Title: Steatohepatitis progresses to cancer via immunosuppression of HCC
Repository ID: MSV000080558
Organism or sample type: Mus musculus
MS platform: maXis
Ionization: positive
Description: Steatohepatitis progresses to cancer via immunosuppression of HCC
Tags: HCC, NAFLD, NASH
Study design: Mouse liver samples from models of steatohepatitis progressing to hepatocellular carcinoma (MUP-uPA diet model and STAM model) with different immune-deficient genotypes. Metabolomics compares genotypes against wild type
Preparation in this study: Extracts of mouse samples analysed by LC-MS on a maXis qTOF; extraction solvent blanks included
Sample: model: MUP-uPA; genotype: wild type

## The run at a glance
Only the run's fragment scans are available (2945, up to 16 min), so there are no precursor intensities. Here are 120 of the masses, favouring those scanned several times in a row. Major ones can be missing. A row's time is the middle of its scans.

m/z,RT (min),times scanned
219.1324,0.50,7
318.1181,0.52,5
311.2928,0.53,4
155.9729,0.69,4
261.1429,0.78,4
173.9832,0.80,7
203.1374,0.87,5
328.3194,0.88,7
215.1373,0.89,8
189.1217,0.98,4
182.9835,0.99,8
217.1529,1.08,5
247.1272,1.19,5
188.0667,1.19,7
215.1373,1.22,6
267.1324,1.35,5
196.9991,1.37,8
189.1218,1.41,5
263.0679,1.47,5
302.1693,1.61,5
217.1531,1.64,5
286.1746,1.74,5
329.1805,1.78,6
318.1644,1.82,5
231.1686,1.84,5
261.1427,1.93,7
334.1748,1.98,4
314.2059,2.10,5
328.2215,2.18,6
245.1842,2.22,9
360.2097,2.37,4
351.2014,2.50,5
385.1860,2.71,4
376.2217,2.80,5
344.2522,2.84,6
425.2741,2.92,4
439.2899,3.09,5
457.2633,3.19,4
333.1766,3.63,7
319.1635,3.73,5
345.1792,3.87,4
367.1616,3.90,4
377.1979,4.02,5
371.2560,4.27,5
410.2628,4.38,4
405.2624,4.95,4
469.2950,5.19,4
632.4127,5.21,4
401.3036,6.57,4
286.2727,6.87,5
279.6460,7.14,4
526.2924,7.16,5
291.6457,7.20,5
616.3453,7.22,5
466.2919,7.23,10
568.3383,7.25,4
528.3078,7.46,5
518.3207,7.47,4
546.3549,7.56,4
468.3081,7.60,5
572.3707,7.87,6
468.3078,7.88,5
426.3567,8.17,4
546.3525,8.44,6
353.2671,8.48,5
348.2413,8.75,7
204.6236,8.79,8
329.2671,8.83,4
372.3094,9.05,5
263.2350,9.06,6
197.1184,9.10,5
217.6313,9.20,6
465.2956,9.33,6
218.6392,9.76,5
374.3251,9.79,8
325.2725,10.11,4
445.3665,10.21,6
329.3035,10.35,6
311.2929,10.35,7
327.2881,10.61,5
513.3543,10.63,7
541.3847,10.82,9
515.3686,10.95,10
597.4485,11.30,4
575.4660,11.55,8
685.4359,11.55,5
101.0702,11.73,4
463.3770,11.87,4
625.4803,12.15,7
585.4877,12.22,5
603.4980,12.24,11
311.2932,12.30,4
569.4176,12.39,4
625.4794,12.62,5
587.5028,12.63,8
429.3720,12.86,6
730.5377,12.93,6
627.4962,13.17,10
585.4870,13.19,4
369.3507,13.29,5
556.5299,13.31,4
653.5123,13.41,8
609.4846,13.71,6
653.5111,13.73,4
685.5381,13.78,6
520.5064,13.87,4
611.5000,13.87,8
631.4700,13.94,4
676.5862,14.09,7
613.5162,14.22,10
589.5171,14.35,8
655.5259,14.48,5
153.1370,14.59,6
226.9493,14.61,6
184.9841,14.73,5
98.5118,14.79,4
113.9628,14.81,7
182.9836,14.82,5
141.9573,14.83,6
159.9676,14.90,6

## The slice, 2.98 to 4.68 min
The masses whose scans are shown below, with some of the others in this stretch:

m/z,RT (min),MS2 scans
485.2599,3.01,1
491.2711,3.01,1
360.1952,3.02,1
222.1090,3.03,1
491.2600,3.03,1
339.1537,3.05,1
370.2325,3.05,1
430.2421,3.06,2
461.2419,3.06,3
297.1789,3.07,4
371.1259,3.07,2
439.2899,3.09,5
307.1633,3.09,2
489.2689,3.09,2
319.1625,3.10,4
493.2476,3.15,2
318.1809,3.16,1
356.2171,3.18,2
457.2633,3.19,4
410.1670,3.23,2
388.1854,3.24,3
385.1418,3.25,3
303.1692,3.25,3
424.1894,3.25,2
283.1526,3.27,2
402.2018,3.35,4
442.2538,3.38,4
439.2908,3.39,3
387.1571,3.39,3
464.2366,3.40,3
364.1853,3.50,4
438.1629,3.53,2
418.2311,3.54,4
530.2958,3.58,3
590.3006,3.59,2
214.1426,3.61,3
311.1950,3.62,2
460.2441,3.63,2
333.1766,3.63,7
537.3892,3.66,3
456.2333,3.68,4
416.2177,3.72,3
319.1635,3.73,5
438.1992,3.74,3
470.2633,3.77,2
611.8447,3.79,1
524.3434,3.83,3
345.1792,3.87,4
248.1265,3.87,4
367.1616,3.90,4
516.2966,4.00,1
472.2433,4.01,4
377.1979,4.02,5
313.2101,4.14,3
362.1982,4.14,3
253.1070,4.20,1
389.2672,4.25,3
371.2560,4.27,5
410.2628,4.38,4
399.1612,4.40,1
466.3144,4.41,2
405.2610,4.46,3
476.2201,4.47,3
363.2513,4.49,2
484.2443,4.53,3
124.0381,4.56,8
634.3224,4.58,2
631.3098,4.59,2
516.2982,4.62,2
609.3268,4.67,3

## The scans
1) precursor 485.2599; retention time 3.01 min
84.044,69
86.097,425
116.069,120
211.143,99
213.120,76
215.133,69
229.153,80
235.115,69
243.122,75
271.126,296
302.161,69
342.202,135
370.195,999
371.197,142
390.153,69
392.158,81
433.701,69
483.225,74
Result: Small ions: 116.069 C5H10NO2+, 86.097 C5H12N+, 84.044 C4H6NO+. No confident formula. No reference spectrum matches.

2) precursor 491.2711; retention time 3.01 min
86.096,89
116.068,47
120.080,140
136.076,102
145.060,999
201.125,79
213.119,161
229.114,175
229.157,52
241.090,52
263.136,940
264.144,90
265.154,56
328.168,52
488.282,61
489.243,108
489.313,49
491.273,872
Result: Small ions: 120.080 C8H10N+, 86.096 C5H12N+. No confident formula. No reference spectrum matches.

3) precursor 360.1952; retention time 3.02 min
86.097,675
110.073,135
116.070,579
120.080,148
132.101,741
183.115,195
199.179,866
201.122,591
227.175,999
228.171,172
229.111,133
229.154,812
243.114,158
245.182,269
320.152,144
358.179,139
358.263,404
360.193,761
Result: Likely formula C16H29N3O4S ([M+H]+, ion C16H30N3O4S+).
Candidates for C16H29N3O4S [M+H]+, with the chance of each:
  Met-Pro-Ile, CCC(C)C(NC(=O)C1CCCN1C(=O)C(N)CCSC)C(=O)O (0.15)
  Met-Pro-Leu, CSCCC(N)C(=O)N1CCCC1C(=O)NC(CC(C)C)C(=O)O (0.05)
  none of these (0.80)
Annotated peaks:
  m/z 360.193 precursor
  m/z 243.114 C11H19N2O2S+ loss of C5H11NO2
  m/z 229.154 C11H21N2O3+ loss of C5H9NOS
  m/z 227.175 C12H23N2O2+ loss of C4H7NO2S
  m/z 201.122 C9H17N2O3+ loss of C7H13NOS
  m/z 199.179 C11H23N2O+ loss of C5H7NO3S
  m/z 183.115 C14H15+
  m/z 132.101 C6H14NO2+
  m/z 120.080 C8H10N+
  m/z 116.070 C5H10NO2+
  m/z 86.097 C5H12N+

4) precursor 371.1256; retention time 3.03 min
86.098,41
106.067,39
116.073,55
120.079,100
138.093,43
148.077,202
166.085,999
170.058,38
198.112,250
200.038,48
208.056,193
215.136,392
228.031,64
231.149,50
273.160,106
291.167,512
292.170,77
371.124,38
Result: Precursor loses SO3 to 291.167. Tentative formulas, best first: C16H23N2O6S+, score 0.13. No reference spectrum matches.

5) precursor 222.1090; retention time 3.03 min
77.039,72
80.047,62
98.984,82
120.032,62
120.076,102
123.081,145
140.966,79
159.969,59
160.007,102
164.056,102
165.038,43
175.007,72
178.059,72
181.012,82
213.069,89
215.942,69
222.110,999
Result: Composition C10H17NNaO3+; not identified further. Another ion of the same compound would help confirm this.

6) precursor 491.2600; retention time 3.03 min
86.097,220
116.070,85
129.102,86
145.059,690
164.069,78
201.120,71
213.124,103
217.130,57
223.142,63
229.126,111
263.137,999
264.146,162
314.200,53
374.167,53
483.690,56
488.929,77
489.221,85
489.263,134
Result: Small ions: 116.070 C5H10NO2+, 86.097 C5H12N+. No confident formula. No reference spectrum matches.

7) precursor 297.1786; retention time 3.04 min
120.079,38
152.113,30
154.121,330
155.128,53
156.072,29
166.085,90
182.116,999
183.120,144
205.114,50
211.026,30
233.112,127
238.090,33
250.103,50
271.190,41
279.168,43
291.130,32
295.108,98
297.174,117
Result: Likely formula C15H24N2O4 ([M+H]+, ion C15H25N2O4+). This scan alone may not settle the call.
Annotated peaks:
  m/z 279.168 C15H23N2O3+ loss of H2O
  m/z 182.116 C10H16NO2+ loss of C5H9NO2
  m/z 166.085 C9H12NO2+ loss of C6H13NO2
  m/z 154.121 C9H16NO+ loss of C6H9NO3

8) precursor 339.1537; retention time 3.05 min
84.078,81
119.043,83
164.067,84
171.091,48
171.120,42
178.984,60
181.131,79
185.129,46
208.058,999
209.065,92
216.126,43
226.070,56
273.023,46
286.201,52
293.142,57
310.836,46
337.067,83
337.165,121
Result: Tentative composition C19H24NaO4+. Another ion of the same compound would help confirm this. Some main peaks are unassigned, so the spectrum may be mixed.

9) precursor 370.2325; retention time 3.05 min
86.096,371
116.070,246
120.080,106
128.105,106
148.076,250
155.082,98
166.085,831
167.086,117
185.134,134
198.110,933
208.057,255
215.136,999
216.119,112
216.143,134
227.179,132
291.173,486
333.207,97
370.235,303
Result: Tentative composition C18H32N3O5+. This scan alone may not settle the call.
Annotated peaks:
  m/z 370.235 precursor
  m/z 227.179 C17H23+
  m/z 215.136 C10H19N2O3+ loss of C8H13NO2
  m/z 198.110 C10H16NO3+ loss of C8H16N2O2
  m/z 166.085 C9H12NO2+
  m/z 155.082 C7H11N2O2+
  m/z 148.076 C9H10NO+
  m/z 128.105 C7H14NO+
  m/z 120.080 C8H10N+
  m/z 116.070 C5H10NO2+
  m/z 86.096 C5H12N+

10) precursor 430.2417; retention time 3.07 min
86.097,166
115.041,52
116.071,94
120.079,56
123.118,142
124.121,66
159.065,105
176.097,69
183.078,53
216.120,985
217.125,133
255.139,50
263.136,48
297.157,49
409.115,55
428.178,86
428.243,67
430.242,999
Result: Tentative composition C21H36NO8+. This scan alone may not settle the call.
Candidates for C21H35NO8 [M+H]+, with the chance of each:
  COC(=O)CCC(=O)OCCN1C(C)(C)CC(OC(=O)CCC(=O)OC)CC1(C)C (0.27)
  CC1(C)CC(OC(=O)CCCC(=O)O)CC(C)(C)N1CCOC(=O)CCCC(=O)O (in silico) (0.03)
  none of these (0.70)
Annotated peaks:
  m/z 430.242 precursor
  m/z 216.120 C10H18NO4+
  m/z 183.078 C13H11O+
  m/z 159.065 C7H11O4+
  m/z 123.118 C9H15+
  m/z 120.079 C8H10N+
  m/z 116.071 C5H10NO2+
  m/z 86.097 C5H12N+

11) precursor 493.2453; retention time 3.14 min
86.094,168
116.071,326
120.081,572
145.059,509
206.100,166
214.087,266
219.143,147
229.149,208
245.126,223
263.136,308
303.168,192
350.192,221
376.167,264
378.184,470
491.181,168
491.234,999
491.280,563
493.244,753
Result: Small ions: 116.071 C5H10NO2+, 86.094 C5H12N+. No confident formula. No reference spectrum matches.

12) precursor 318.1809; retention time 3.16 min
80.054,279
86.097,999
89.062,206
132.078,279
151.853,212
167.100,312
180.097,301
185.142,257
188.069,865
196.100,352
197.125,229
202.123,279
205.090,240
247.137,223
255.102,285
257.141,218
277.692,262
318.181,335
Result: [M+H]+ of C17H23N3O3; a weak lead is H-ile-trp-oh, CCC(C)C(N)C(=O)NC(Cc1c[nH]c2ccccc12)C(=O)O or something close to it.

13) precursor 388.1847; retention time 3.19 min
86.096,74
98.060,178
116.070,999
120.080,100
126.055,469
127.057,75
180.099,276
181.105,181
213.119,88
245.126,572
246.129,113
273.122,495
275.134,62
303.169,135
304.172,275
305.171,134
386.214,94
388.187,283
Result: Likely formula C20H25N3O5 ([M+H]+, ion C20H26N3O5+). Likely class: Carboxylic acids and derivatives.
Candidates for C20H25N3O5 [M+H]+, with the chance of each:
  O=CN1CCCC1C(=O)NC(Cc1ccccc1)C(=O)N1CCCC1C(=O)O (in silico) (0.20)
  none of these (0.80)
Annotated peaks:
  m/z 388.187 precursor
  m/z 305.171 C18H25O4+ loss of C2HN3O
  m/z 303.169 C17H23N2O3+ loss of C3H3NO2
  m/z 275.134 C15H19N2O3+ loss of C5H7NO2
  m/z 273.122 C15H17N2O3+ loss of C5H9NO2
  m/z 245.126 C14H17N2O2+ loss of C6H9NO3
  m/z 126.055 C6H8NO2+
  m/z 120.080 C8H10N+
  m/z 116.070 C5H10NO2+
  m/z 98.060 C5H8NO+
  m/z 86.096 C5H12N+

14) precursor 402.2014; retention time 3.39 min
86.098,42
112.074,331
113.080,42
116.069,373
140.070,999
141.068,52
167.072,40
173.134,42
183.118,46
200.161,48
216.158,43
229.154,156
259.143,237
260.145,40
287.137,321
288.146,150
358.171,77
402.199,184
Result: Likely formula C21H27N3O5 ([M+H]+, ion C21H28N3O5+). Likely class: Polypeptides.
Candidates for C21H27N3O5 [M+H]+, with the chance of each:
  CC(=O)N1CCCC1C(=O)NC(Cc1ccccc1)C(=O)N1CCCC1C(=O)O (in silico) (0.23)
  none of these (0.77)
Annotated peaks:
  m/z 402.199 precursor
  m/z 358.171 C19H24N3O4+ loss of C2H4O
  m/z 287.137 C16H19N2O3+ loss of C5H9NO2
  m/z 259.143 C15H19N2O2+ loss of C6H9NO3
  m/z 229.154 C11H21N2O3+ loss of C10H7NO2
  m/z 216.158 C11H22NO3+ loss of C10H6N2O2
  m/z 183.118 C14H15+
  m/z 141.068 C11H9+
  m/z 140.070 C7H10NO2+
  m/z 116.069 C5H10NO2+
  m/z 112.074 C6H10NO+

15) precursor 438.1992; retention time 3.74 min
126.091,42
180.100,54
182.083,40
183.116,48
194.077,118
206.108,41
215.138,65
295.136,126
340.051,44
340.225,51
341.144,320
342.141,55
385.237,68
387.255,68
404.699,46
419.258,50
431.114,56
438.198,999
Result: Tentative composition C22H29N3NaO5+. Another ion of the same compound would help confirm this.
Annotated peaks:
  m/z 438.198 precursor
  m/z 183.116 C14H15+
  m/z 126.091 C7H12NO+

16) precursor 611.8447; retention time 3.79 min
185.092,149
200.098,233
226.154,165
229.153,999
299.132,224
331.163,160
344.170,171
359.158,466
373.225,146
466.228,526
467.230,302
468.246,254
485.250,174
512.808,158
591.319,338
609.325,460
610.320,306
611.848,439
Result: No confident formula. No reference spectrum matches.

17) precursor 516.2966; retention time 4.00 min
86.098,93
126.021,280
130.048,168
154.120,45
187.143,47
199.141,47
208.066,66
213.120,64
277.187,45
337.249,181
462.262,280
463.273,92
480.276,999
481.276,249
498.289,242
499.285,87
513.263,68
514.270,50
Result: Formula C26H45NO7S, ion [M+H]+. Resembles taurohyocholic acid (CC(CCC(=O)NCCS(=O)(=O)O)C1CCC2C3C(O)C(O)C4CC(O)CCC4(C)C3CCC12C) but not peak for peak; possibly an isomer. Class: Steroids and steroid derivatives.
Annotated peaks:
  m/z 498.289 C26H44NO6S+ loss of H2O
  m/z 480.276 C26H42NO5S+ loss of 2 H2O
  m/z 462.262 C26H40NO4S+ loss of 3 H2O
  m/z 337.249 C24H33O+
  m/z 126.021 C2H8NO3S+

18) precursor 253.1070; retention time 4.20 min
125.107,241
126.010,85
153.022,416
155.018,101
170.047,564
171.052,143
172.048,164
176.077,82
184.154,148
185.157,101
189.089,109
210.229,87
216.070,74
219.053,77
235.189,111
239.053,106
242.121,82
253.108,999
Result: Precursor loses CH2O2 + H2O to 189.089. Tentative formulas, best first: C14H13N4O+, score 0.09. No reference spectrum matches.

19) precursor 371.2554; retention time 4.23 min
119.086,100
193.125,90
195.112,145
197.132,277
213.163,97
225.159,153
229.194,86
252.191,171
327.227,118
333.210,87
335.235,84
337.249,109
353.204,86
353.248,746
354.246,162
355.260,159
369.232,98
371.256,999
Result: Composition C24H35O3+; not identified further.
Annotated peaks:
  m/z 371.256 precursor
  m/z 353.248 C24H33O2+ loss of H2O
  m/z 335.235 C24H31O+ loss of 2 H2O
  m/z 327.227 C22H31O2+ loss of C2H4O
  m/z 229.194 C17H25+ loss of C7H10O3
  m/z 213.163 C16H21+ loss of C8H14O3
  m/z 197.132 C15H17+ loss of C9H18O3
  m/z 119.086 C9H11+

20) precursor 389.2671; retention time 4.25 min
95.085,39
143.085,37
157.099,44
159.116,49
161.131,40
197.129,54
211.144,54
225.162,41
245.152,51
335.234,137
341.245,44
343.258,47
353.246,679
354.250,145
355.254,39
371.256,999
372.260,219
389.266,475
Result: Composition C24H37O4+; not identified further. Likely class: Steroids and steroid derivatives.
Annotated peaks:
  m/z 389.266 precursor
  m/z 371.256 C24H35O3+ loss of H2O
  m/z 353.246 C24H33O2+ loss of 2 H2O
  m/z 343.258 C23H35O2+ loss of CH2O2
  m/z 341.245 C23H33O2+ loss of CH4O2
  m/z 335.234 C24H31O+ loss of 3 H2O
  m/z 245.152 C16H21O2+ loss of C8H16O2
  m/z 225.162 C17H21+ loss of C7H16O4
  m/z 159.116 C12H15+
  m/z 157.099 C12H13+

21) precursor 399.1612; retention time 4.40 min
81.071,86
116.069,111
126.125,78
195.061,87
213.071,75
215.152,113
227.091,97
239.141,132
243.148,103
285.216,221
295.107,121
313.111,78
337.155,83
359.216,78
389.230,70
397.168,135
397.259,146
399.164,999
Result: Small ions: 126.125 C8H16N+, 116.069 C5H10NO2+, 81.071 C6H9+. No confident formula. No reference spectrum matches.

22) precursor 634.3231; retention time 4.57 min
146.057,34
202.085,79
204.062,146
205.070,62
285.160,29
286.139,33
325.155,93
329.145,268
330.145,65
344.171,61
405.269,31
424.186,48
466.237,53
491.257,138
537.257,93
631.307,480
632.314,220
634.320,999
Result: Tentative formulas, best first: C26H52NO16+, score 0.16. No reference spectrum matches.

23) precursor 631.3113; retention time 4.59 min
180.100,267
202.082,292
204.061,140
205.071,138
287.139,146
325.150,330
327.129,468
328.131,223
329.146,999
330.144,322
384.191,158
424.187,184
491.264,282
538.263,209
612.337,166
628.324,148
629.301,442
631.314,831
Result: Likely formula C33H44N4O7 ([M+Na]+, ion C33H44N4NaO7+). Likely class: Tetrapyrroles and derivatives. Another ion of the same compound would help confirm this.

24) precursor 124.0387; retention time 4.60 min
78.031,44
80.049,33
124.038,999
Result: Composition C6H6NO2+; not identified further. This scan alone may not settle the call.

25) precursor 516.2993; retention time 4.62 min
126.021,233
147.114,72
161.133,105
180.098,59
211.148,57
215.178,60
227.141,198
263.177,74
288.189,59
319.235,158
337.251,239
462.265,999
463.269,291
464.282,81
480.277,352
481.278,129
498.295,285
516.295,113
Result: [M+H]+ of C26H45NO7S; probably Taurocholic acid, CC(CCC(=O)NCCS(=O)(=O)O)C1CCC2C3C(O)CC4CC(O)CCC4(C)C3CC(O)C12C or a near isomer. Likely class: Steroids and steroid derivatives.
Candidates for C26H45NO7S [M+H]+, with the chance of each:
  Taurocholic acid, CC(CCC(=O)NCCS(=O)(=O)O)C1CCC2C3C(O)CC4CC(O)CCC4(C)C3CC(O)C12C (0.28)
  CC(CCC(=O)NCCS(=O)(=O)O)C1CCC2C3(O)CCC4CC(O)CCC4(C)C3CC(O)C12C (0.09)
  taurohyocholic acid, CC(CCC(=O)NCCS(=O)(=O)O)C1CCC2C3C(O)C(O)C4CC(O)CCC4(C)C3CCC12C (0.04)
  none of these (0.59)
Annotated peaks:
  m/z 516.295 precursor
  m/z 480.277 C26H42NO5S+ loss of 2 H2O
  m/z 462.265 C26H40NO4S+ loss of 3 H2O
  m/z 263.177 C20H23+
  m/z 227.141 C16H19O+
  m/z 215.178 C16H23+
  m/z 161.133 C12H17+
  m/z 126.021 C2H8NO3S+

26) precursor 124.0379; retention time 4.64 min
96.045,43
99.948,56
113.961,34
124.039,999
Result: Composition C6H6NO2+; not identified further. This scan alone may not settle the call.

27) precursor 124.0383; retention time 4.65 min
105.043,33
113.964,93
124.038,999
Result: Composition C6H6NO2+; not identified further. This scan alone may not settle the call.

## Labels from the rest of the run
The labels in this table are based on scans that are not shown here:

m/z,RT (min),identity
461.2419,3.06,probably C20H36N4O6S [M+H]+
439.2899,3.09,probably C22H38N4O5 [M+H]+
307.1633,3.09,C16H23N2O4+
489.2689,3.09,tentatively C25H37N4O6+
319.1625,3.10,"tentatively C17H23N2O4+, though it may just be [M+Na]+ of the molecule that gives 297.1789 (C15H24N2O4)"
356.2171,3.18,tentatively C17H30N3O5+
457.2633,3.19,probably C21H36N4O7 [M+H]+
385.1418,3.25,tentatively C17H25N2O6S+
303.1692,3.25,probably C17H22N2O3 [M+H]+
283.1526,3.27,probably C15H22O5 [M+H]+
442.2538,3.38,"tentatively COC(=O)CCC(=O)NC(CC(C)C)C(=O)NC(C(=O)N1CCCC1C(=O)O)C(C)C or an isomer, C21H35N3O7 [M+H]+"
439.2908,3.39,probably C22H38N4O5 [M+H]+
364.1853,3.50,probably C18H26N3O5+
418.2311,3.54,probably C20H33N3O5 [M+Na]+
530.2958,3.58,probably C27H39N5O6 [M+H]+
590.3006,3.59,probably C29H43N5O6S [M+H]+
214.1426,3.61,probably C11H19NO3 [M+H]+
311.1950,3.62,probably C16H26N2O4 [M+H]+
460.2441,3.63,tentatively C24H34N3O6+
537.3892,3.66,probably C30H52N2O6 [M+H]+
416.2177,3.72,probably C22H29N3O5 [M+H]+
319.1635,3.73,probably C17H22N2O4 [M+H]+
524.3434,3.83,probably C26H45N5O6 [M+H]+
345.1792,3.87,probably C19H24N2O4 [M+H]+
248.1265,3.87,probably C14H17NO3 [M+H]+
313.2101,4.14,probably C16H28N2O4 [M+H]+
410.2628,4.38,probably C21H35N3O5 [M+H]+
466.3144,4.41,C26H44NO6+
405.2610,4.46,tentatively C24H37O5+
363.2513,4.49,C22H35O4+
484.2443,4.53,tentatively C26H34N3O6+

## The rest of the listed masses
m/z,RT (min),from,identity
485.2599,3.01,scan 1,no label
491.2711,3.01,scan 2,no label
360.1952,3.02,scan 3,probably C16H29N3O4S [M+H]+
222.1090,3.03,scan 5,probably C10H17NNaO3+
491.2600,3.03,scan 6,no label
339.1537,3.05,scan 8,tentatively C19H24NaO4+ (the spectrum may be mixed)
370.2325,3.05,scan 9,tentatively C18H32N3O5+
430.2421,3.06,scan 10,tentatively C21H36NO8+
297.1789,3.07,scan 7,probably C15H24N2O4 [M+H]+
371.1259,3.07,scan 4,no label
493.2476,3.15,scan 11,no label
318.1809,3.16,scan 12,"tentatively H-ile-trp-oh or an isomer, C17H23N3O3 [M+H]+"
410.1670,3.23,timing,probably [M+Na]+ of the molecule that gives 388.1854 (C20H25N3O5)
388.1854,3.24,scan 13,probably C20H25N3O5 [M+H]+
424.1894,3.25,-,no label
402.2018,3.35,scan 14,probably C21H27N3O5 [M+H]+
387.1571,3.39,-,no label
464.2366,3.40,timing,probably [M+Na]+ of the molecule that gives 442.2538 (C21H35N3O7)
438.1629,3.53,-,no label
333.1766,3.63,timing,probably [M+Na]+ of the molecule that gives 311.1950 (C16H26N2O4)
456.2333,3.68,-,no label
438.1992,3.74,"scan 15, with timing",probably [M+Na]+ of the molecule that gives 416.2177 (C22H29N3O5)
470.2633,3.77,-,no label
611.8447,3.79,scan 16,no label
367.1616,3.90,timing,probably [M+Na]+ of the molecule that gives 345.1792 (C19H24N2O4)
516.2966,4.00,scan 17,"tentatively taurohyocholic acid or an isomer, C26H45NO7S [M+H]+"
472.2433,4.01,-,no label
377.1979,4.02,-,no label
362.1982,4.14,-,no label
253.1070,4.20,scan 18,no label
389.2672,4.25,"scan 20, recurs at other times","C24H37O4+ (perhaps background, or a peak's tail)"
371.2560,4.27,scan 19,C24H35O3+
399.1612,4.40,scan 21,no label
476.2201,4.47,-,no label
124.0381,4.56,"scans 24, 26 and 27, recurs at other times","probably C6H6NO2+ (perhaps background, or a peak's tail)"
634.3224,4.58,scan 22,no label
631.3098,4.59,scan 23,probably C33H44N4O7 [M+Na]+
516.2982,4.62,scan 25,"likely Taurocholic acid or an isomer, C26H45NO7S [M+H]+"
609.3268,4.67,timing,probably [M+H]+ of the molecule that gives 631.3098 (C33H44N4O7)

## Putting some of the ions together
- At 3.24 min, 2 masses probably come from one molecule, C20H25N3O5: 388.1854 [M+H]+ and 410.1670 [M+Na]+.
- At 3.38 min, 2 masses probably come from one molecule, tentatively COC(=O)CCC(=O)NC(CC(C)C)C(=O)NC(C(=O)N1CCCC1C(=O)O)C(C)C or an isomer (C21H35N3O7): 442.2538 [M+H]+ and 464.2366 [M+Na]+.
- At 3.62 min, 2 masses probably come from one molecule, C16H26N2O4: 311.1950 [M+H]+ and 333.1766 [M+Na]+.
- At 3.72 min, 2 masses probably come from one molecule, C22H29N3O5: 416.2177 [M+H]+ and 438.1992 [M+Na]+.
- At 3.87 min, 2 masses probably come from one molecule, C19H24N2O4: 345.1792 [M+H]+ and 367.1616 [M+Na]+.
- At 4.59 min, 2 masses probably come from one molecule, C33H44N4O7: 631.3098 [M+Na]+ and 609.3268 [M+H]+.